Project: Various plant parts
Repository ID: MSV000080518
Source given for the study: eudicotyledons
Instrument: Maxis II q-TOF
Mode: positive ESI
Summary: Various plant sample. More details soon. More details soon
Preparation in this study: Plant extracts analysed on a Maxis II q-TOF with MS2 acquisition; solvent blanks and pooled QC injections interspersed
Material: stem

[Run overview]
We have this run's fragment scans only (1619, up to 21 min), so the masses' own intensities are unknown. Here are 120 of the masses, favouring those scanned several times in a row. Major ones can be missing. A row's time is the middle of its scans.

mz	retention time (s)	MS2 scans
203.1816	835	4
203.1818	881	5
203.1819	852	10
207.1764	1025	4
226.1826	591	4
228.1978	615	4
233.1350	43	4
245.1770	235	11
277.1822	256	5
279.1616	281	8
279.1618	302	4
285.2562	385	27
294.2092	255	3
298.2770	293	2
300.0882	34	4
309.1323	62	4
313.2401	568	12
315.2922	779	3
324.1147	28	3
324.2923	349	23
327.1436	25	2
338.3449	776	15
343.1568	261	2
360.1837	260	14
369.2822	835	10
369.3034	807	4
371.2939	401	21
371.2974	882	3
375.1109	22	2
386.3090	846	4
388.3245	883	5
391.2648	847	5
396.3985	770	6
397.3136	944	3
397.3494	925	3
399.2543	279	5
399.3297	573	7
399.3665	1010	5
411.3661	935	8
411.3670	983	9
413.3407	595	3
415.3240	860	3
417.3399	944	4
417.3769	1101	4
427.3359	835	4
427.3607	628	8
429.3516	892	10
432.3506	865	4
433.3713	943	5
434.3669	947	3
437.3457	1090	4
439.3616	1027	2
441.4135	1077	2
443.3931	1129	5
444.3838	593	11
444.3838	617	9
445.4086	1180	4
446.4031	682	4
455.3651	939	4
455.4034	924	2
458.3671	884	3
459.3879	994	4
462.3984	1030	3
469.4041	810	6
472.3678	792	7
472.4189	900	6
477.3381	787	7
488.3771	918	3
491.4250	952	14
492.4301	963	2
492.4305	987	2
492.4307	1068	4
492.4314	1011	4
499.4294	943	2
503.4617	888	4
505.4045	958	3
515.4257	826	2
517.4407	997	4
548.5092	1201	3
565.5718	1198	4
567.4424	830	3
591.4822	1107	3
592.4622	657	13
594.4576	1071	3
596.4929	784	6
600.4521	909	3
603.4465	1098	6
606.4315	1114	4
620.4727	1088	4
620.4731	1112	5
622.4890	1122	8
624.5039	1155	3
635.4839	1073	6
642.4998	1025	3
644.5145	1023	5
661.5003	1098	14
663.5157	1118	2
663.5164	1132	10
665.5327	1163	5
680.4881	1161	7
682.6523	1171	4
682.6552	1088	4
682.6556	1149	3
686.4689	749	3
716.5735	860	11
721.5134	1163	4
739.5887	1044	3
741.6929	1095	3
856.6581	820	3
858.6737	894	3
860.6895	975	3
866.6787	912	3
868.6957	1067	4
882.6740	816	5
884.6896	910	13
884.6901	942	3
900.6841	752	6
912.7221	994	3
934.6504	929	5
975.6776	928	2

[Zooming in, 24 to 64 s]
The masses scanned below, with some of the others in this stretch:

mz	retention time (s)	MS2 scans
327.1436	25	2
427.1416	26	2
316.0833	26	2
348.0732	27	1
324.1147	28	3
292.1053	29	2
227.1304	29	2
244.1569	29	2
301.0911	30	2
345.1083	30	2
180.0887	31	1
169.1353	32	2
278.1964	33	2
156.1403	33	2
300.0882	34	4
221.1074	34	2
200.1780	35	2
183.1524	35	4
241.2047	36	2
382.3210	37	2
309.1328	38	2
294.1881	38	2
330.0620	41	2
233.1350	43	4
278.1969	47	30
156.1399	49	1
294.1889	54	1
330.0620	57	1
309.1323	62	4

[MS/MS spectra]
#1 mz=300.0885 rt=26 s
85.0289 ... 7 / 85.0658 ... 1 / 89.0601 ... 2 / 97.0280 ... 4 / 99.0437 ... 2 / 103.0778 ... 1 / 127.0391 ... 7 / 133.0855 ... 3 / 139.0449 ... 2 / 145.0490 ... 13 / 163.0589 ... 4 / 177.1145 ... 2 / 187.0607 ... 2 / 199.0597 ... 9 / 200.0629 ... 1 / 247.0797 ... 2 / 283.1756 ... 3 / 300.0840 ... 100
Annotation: Fragments with one fitting formula: 89.0601 C4H9O2+, 85.0289 C4H5O2+.

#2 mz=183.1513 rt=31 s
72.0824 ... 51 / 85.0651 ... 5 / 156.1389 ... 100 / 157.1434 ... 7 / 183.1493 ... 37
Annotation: Composition C10H19N2O+; not identified further.
Peak formulas, by exact mass:
  72.0824: C4H10N+
  85.0651: C5H9O+ (C5H10N2 lost)
  156.1389: C9H18NO+ (HCN lost)
  183.1493: precursor

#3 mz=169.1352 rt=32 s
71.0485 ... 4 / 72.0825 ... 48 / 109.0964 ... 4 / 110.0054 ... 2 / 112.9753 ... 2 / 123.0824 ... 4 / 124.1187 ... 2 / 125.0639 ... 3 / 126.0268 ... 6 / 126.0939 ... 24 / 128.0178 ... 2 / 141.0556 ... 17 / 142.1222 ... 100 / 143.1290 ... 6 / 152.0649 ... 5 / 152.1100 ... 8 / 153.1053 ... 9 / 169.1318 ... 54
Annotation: C9H17N2O+; most likely C9H16N2O as [M+H]+. No structure assigned. This scan alone may not settle the call.
Peak formulas, by exact mass:
  72.0825: C4H10N+ (C5H7NO lost)
  142.1222: C8H16NO+ (HCN lost)
  169.1318: precursor

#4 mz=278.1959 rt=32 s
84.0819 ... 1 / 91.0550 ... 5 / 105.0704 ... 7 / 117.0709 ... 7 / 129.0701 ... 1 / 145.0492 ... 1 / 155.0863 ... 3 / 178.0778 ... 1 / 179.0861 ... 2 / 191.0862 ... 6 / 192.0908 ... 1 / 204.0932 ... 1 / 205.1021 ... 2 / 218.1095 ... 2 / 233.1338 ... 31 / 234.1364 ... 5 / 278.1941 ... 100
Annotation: Formula candidates: C17H28NS+ 0.35.

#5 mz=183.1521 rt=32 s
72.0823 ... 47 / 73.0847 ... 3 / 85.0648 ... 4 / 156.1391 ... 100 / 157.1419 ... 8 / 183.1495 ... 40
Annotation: Composition C10H19N2O+; not identified further.
Peak formulas, by exact mass:
  72.0823: C4H10N+
  85.0648: C5H9O+ (C5H10N2 lost)
  156.1391: C9H18NO+ (HCN lost)
  183.1495: precursor

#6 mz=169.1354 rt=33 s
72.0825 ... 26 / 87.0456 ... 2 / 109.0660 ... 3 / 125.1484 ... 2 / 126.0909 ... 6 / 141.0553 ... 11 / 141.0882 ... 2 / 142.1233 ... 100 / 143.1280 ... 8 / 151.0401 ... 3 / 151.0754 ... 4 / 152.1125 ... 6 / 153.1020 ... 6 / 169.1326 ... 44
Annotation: C9H17N2O+; most likely C9H16N2O as [M+H]+. No structure assigned. This scan alone may not settle the call.
Peak formulas, by exact mass:
  72.0825: C4H10N+ (C5H7NO lost)
  126.0909: C7H12NO+ (C2H5N lost)
  142.1233: C8H16NO+ (HCN lost)
  153.1020: C8H13N2O+ (CH4 lost)
  169.1326: precursor

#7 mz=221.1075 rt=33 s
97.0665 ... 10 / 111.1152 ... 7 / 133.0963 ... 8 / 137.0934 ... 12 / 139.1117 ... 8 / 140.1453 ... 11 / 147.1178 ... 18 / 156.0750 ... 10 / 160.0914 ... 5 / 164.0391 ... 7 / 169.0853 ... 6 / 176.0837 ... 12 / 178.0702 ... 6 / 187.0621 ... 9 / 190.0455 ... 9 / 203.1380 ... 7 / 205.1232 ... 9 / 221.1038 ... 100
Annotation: Fragments with one fitting formula: 97.0665 C6H9O+.

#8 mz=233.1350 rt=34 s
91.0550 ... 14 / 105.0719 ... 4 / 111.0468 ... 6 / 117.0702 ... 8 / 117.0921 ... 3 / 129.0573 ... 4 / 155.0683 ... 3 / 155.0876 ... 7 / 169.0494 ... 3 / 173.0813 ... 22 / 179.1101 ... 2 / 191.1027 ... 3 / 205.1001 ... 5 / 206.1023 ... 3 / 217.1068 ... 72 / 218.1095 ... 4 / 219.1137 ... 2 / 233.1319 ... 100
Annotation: Best ion formula, uncertain: C18H17+. This scan alone may not settle the call.

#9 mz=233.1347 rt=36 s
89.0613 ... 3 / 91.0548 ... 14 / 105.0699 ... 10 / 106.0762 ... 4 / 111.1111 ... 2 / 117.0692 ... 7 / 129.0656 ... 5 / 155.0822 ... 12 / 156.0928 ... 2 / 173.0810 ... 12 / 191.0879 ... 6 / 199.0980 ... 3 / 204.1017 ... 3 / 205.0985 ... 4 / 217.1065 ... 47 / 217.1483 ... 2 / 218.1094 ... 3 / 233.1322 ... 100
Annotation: Best ion formula, uncertain: C18H17+. May be an in-source fragment.

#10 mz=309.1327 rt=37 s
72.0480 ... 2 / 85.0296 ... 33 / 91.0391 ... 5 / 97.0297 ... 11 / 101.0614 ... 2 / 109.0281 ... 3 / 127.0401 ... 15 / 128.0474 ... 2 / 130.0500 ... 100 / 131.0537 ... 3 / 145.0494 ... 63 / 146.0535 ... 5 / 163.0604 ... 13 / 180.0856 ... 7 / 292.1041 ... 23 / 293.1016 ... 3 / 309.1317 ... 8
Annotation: C11H21N2O8+; most likely C11H20N2O8 as [M+H]+. No structure assigned.
Peak formulas, by exact mass:
  85.0296: C4H5O2+
  91.0391: C3H7O3+
  97.0297: C5H5O2+
  127.0401: C6H7O3+
  130.0500: C5H8NO3+
  145.0494: C6H9O4+
  163.0604: C6H11O5+
  180.0856: C6H14NO5+
  292.1041: C11H18NO8+ (NH3 lost)
  309.1317: precursor

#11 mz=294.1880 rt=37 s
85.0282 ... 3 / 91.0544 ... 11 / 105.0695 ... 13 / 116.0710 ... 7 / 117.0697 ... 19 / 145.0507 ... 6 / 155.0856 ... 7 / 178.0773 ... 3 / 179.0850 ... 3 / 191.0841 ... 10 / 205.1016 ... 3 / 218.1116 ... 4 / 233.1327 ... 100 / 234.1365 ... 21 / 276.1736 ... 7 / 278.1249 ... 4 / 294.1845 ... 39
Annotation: Best ion formula, uncertain: C20H24NO+.
Peak formulas, by exact mass:
  91.0544: C7H7+
  105.0695: C8H9+
  117.0697: C9H9+
  155.0856: C12H11+
  191.0841: C15H11+
  233.1327: C18H17+ (C2H7NO lost)
  276.1736: C20H22N+ (H2O lost)
  294.1845: precursor

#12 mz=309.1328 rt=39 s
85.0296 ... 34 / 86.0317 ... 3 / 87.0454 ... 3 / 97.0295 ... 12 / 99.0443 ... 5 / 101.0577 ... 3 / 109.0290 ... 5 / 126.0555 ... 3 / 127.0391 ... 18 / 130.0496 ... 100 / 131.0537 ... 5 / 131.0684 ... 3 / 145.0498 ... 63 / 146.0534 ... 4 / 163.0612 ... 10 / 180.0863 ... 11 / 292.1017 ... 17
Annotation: C11H21N2O8+; most likely C11H20N2O8 as [M+H]+. No structure assigned.
Peak formulas, by exact mass:
  85.0296: C4H5O2+
  97.0295: C5H5O2+
  99.0443: C5H7O2+
  109.0290: C6H5O2+
  127.0391: C6H7O3+
  130.0496: C5H8NO3+
  145.0498: C6H9O4+
  163.0612: C6H11O5+
  180.0863: C6H14NO5+
  292.1017: C11H18NO8+ (NH3 lost)

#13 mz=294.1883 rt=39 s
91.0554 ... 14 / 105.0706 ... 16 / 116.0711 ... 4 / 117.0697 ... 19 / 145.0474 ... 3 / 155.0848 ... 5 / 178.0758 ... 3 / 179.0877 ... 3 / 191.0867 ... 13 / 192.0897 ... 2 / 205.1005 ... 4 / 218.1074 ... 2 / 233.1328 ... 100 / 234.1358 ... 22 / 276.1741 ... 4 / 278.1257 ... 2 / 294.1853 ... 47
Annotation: Best ion formula, uncertain: C20H24NO+.
Peak formulas, by exact mass:
  91.0554: C7H7+
  105.0706: C8H9+
  117.0697: C9H9+
  155.0848: C12H11+
  191.0867: C15H11+
  233.1328: C18H17+ (C2H7NO lost)
  294.1853: precursor

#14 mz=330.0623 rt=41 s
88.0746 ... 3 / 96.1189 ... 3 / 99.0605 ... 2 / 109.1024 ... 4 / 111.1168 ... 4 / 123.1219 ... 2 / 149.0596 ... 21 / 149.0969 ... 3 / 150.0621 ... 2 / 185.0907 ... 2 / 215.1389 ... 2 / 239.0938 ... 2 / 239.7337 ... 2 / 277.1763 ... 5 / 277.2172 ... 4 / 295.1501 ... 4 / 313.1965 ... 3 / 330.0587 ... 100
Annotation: Fragments with one fitting formula: 111.1168 C8H15+, 109.1024 C8H13+, 88.0746 C4H10NO+.

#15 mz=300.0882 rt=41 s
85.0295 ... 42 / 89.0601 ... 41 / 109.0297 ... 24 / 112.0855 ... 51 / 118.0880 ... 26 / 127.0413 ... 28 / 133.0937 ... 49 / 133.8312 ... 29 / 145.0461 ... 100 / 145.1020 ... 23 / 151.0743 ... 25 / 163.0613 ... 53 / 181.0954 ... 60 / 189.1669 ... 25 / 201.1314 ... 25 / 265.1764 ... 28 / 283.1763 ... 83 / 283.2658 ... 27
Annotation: Fragments with one fitting formula: 89.0601 C4H9O2+, 85.0295 C4H5O2+. Possible markers: 89.0601 (polyethylene glycol unit).

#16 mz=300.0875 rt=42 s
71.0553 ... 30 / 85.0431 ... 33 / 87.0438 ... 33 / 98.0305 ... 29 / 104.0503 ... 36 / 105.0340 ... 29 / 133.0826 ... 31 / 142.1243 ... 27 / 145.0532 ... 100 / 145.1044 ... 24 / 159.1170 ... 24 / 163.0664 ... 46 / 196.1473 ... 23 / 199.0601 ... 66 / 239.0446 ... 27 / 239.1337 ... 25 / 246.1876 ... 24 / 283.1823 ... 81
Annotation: Fragments with one fitting formula: 142.1243 C8H16NO+, 87.0438 C4H7O2+.

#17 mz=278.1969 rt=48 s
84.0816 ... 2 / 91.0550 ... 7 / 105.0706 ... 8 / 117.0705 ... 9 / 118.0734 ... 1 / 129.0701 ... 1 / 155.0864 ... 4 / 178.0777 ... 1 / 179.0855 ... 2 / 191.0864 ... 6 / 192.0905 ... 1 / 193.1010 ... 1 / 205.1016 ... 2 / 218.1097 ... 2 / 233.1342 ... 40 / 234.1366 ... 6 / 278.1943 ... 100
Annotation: Formula candidates: C17H28NS+ 0.31.

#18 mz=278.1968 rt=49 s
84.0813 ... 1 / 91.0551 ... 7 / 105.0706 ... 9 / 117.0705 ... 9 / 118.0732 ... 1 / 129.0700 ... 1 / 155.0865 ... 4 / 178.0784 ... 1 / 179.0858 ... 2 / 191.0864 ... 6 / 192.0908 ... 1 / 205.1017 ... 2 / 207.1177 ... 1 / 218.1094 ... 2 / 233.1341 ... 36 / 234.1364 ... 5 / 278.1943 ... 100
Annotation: Formula candidates: C17H28NS+ 0.33.

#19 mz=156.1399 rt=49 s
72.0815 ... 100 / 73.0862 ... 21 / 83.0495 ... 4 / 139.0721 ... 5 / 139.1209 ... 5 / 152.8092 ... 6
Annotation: Best ion formula, uncertain: C9H18NO+. This scan alone may not settle the call.
Peak formulas, by exact mass:
  72.0815: C4H10N+ (C5H8O lost)
  83.0495: C5H7O+ (C4H11N lost)

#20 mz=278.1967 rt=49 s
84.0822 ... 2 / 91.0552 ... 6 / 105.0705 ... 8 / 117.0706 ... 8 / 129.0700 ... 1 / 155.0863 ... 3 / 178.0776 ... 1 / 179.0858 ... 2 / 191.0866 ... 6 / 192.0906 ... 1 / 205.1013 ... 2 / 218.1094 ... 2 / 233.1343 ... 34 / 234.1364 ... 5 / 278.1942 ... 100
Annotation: Formula candidates: C17H28NS+ 0.31.

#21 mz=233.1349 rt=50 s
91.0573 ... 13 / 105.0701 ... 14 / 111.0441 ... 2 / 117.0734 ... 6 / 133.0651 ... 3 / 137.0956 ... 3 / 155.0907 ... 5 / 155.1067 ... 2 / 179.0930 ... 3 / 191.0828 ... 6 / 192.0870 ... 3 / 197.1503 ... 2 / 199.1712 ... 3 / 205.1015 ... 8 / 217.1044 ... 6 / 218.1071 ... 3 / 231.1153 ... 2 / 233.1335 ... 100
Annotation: Composition C18H17+; not identified further. This scan alone may not settle the call.

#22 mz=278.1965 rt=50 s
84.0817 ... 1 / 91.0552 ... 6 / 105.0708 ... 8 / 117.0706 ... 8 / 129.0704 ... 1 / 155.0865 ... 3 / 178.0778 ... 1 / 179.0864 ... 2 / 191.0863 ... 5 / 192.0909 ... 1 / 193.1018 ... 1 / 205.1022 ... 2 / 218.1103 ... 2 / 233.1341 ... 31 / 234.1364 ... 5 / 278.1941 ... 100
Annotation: Formula candidates: C17H28NS+ 0.31.

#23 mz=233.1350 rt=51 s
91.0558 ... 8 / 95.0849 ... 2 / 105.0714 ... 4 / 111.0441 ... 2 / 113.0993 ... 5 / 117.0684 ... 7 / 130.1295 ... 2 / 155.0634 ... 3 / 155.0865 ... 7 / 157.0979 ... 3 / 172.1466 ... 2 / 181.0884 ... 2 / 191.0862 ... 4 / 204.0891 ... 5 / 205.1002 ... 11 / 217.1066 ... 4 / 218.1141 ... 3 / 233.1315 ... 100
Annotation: Composition C18H17+; not identified further. This scan alone may not settle the call.

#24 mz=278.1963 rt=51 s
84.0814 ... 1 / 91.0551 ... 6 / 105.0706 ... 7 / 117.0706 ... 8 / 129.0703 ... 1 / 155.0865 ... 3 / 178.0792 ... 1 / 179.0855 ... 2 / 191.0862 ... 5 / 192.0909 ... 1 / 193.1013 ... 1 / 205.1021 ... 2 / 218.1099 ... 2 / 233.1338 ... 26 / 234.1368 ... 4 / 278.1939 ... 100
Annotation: Formula candidates: C17H28NS+ 0.31.

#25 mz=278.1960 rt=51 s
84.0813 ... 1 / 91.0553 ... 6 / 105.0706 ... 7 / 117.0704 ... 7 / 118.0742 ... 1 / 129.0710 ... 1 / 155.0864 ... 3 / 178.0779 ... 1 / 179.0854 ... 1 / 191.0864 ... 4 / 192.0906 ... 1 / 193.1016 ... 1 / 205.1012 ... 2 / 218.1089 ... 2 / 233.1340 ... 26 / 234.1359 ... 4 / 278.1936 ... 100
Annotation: Formula candidates: C17H28NS+ 0.37.

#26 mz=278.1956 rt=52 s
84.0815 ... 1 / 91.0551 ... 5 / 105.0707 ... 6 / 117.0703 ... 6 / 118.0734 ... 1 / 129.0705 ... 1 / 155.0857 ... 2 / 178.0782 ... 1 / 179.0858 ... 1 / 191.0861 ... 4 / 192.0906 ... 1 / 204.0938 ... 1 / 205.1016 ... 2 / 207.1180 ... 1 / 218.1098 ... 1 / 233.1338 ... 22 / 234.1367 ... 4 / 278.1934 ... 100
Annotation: Formula candidates: C17H28NS+ 0.12.

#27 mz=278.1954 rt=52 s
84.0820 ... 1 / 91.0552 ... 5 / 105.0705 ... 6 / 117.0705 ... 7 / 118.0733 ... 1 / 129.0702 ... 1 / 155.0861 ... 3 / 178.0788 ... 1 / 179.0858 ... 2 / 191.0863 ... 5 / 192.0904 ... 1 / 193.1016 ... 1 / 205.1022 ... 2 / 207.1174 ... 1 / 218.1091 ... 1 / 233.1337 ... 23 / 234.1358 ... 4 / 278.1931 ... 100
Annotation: Formula candidates: C17H28NS+ 0.10.

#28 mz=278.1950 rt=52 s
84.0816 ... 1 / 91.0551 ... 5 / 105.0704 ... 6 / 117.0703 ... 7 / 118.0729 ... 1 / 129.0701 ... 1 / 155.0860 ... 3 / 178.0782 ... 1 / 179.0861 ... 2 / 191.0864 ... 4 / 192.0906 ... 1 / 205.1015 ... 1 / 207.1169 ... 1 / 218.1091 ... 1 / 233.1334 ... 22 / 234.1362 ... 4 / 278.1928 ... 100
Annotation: Formula candidates: C17H28NS+ 0.16.

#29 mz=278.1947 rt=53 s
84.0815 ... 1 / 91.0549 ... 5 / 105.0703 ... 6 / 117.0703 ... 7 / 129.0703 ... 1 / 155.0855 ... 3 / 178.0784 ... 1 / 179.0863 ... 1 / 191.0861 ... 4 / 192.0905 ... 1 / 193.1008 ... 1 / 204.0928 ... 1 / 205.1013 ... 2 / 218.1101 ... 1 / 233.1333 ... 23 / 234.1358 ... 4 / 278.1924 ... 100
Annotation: Formula candidates: C17H28NS+ 0.21.

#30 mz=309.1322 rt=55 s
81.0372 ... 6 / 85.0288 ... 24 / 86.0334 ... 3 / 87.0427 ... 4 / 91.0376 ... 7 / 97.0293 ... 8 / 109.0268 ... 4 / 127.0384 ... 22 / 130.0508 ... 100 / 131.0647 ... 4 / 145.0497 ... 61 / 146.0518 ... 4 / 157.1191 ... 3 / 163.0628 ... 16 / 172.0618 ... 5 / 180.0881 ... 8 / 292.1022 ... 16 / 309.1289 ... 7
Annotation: C11H21N2O8+; most likely C11H20N2O8 as [M+H]+. No structure assigned.
Peak formulas, by exact mass:
  85.0288: C4H5O2+
  91.0376: C3H7O3+
  97.0293: C5H5O2+
  109.0268: C6H5O2+
  127.0384: C6H7O3+
  130.0508: C5H8NO3+
  145.0497: C6H9O4+
  172.0618: C7H10NO4+
  180.0881: C6H14NO5+
  292.1022: C11H18NO8+ (NH3 lost)
  309.1289: precursor

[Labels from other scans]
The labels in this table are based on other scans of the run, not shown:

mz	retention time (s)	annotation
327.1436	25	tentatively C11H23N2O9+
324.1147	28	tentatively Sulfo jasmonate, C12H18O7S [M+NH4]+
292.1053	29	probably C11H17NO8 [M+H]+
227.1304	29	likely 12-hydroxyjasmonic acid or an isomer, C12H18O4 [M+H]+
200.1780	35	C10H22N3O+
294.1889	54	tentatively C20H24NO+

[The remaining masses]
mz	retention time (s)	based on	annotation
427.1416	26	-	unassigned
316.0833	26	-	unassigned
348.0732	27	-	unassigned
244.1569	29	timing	probably [M+NH4]+ of the molecule that gives 227.1304 (likely 12-hydroxyjasmonic acid or an isomer)
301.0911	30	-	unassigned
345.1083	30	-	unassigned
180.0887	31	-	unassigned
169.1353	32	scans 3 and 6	probably C9H16N2O [M+H]+
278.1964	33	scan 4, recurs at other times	unassigned (perhaps background, or a peak's tail)
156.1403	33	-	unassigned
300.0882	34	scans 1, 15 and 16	unassigned
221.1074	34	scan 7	unassigned
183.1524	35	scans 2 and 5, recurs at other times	C10H19N2O+ (perhaps background, or a peak's tail)
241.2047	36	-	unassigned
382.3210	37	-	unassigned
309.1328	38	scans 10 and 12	probably C11H20N2O8 [M+H]+
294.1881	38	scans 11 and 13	tentatively C20H24NO+
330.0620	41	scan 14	unassigned
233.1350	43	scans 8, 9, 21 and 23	tentatively C18H17+
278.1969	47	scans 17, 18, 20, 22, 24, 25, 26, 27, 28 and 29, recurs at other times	unassigned (perhaps background, or a peak's tail)
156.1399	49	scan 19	tentatively C9H18NO+
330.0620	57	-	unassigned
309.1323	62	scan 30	probably C11H20N2O8 [M+H]+

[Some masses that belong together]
- At 29 s, 2 masses probably come from one molecule, likely 12-hydroxyjasmonic acid or an isomer (C12H18O4): 227.1304 [M+H]+ and 244.1569 [M+NH4]+.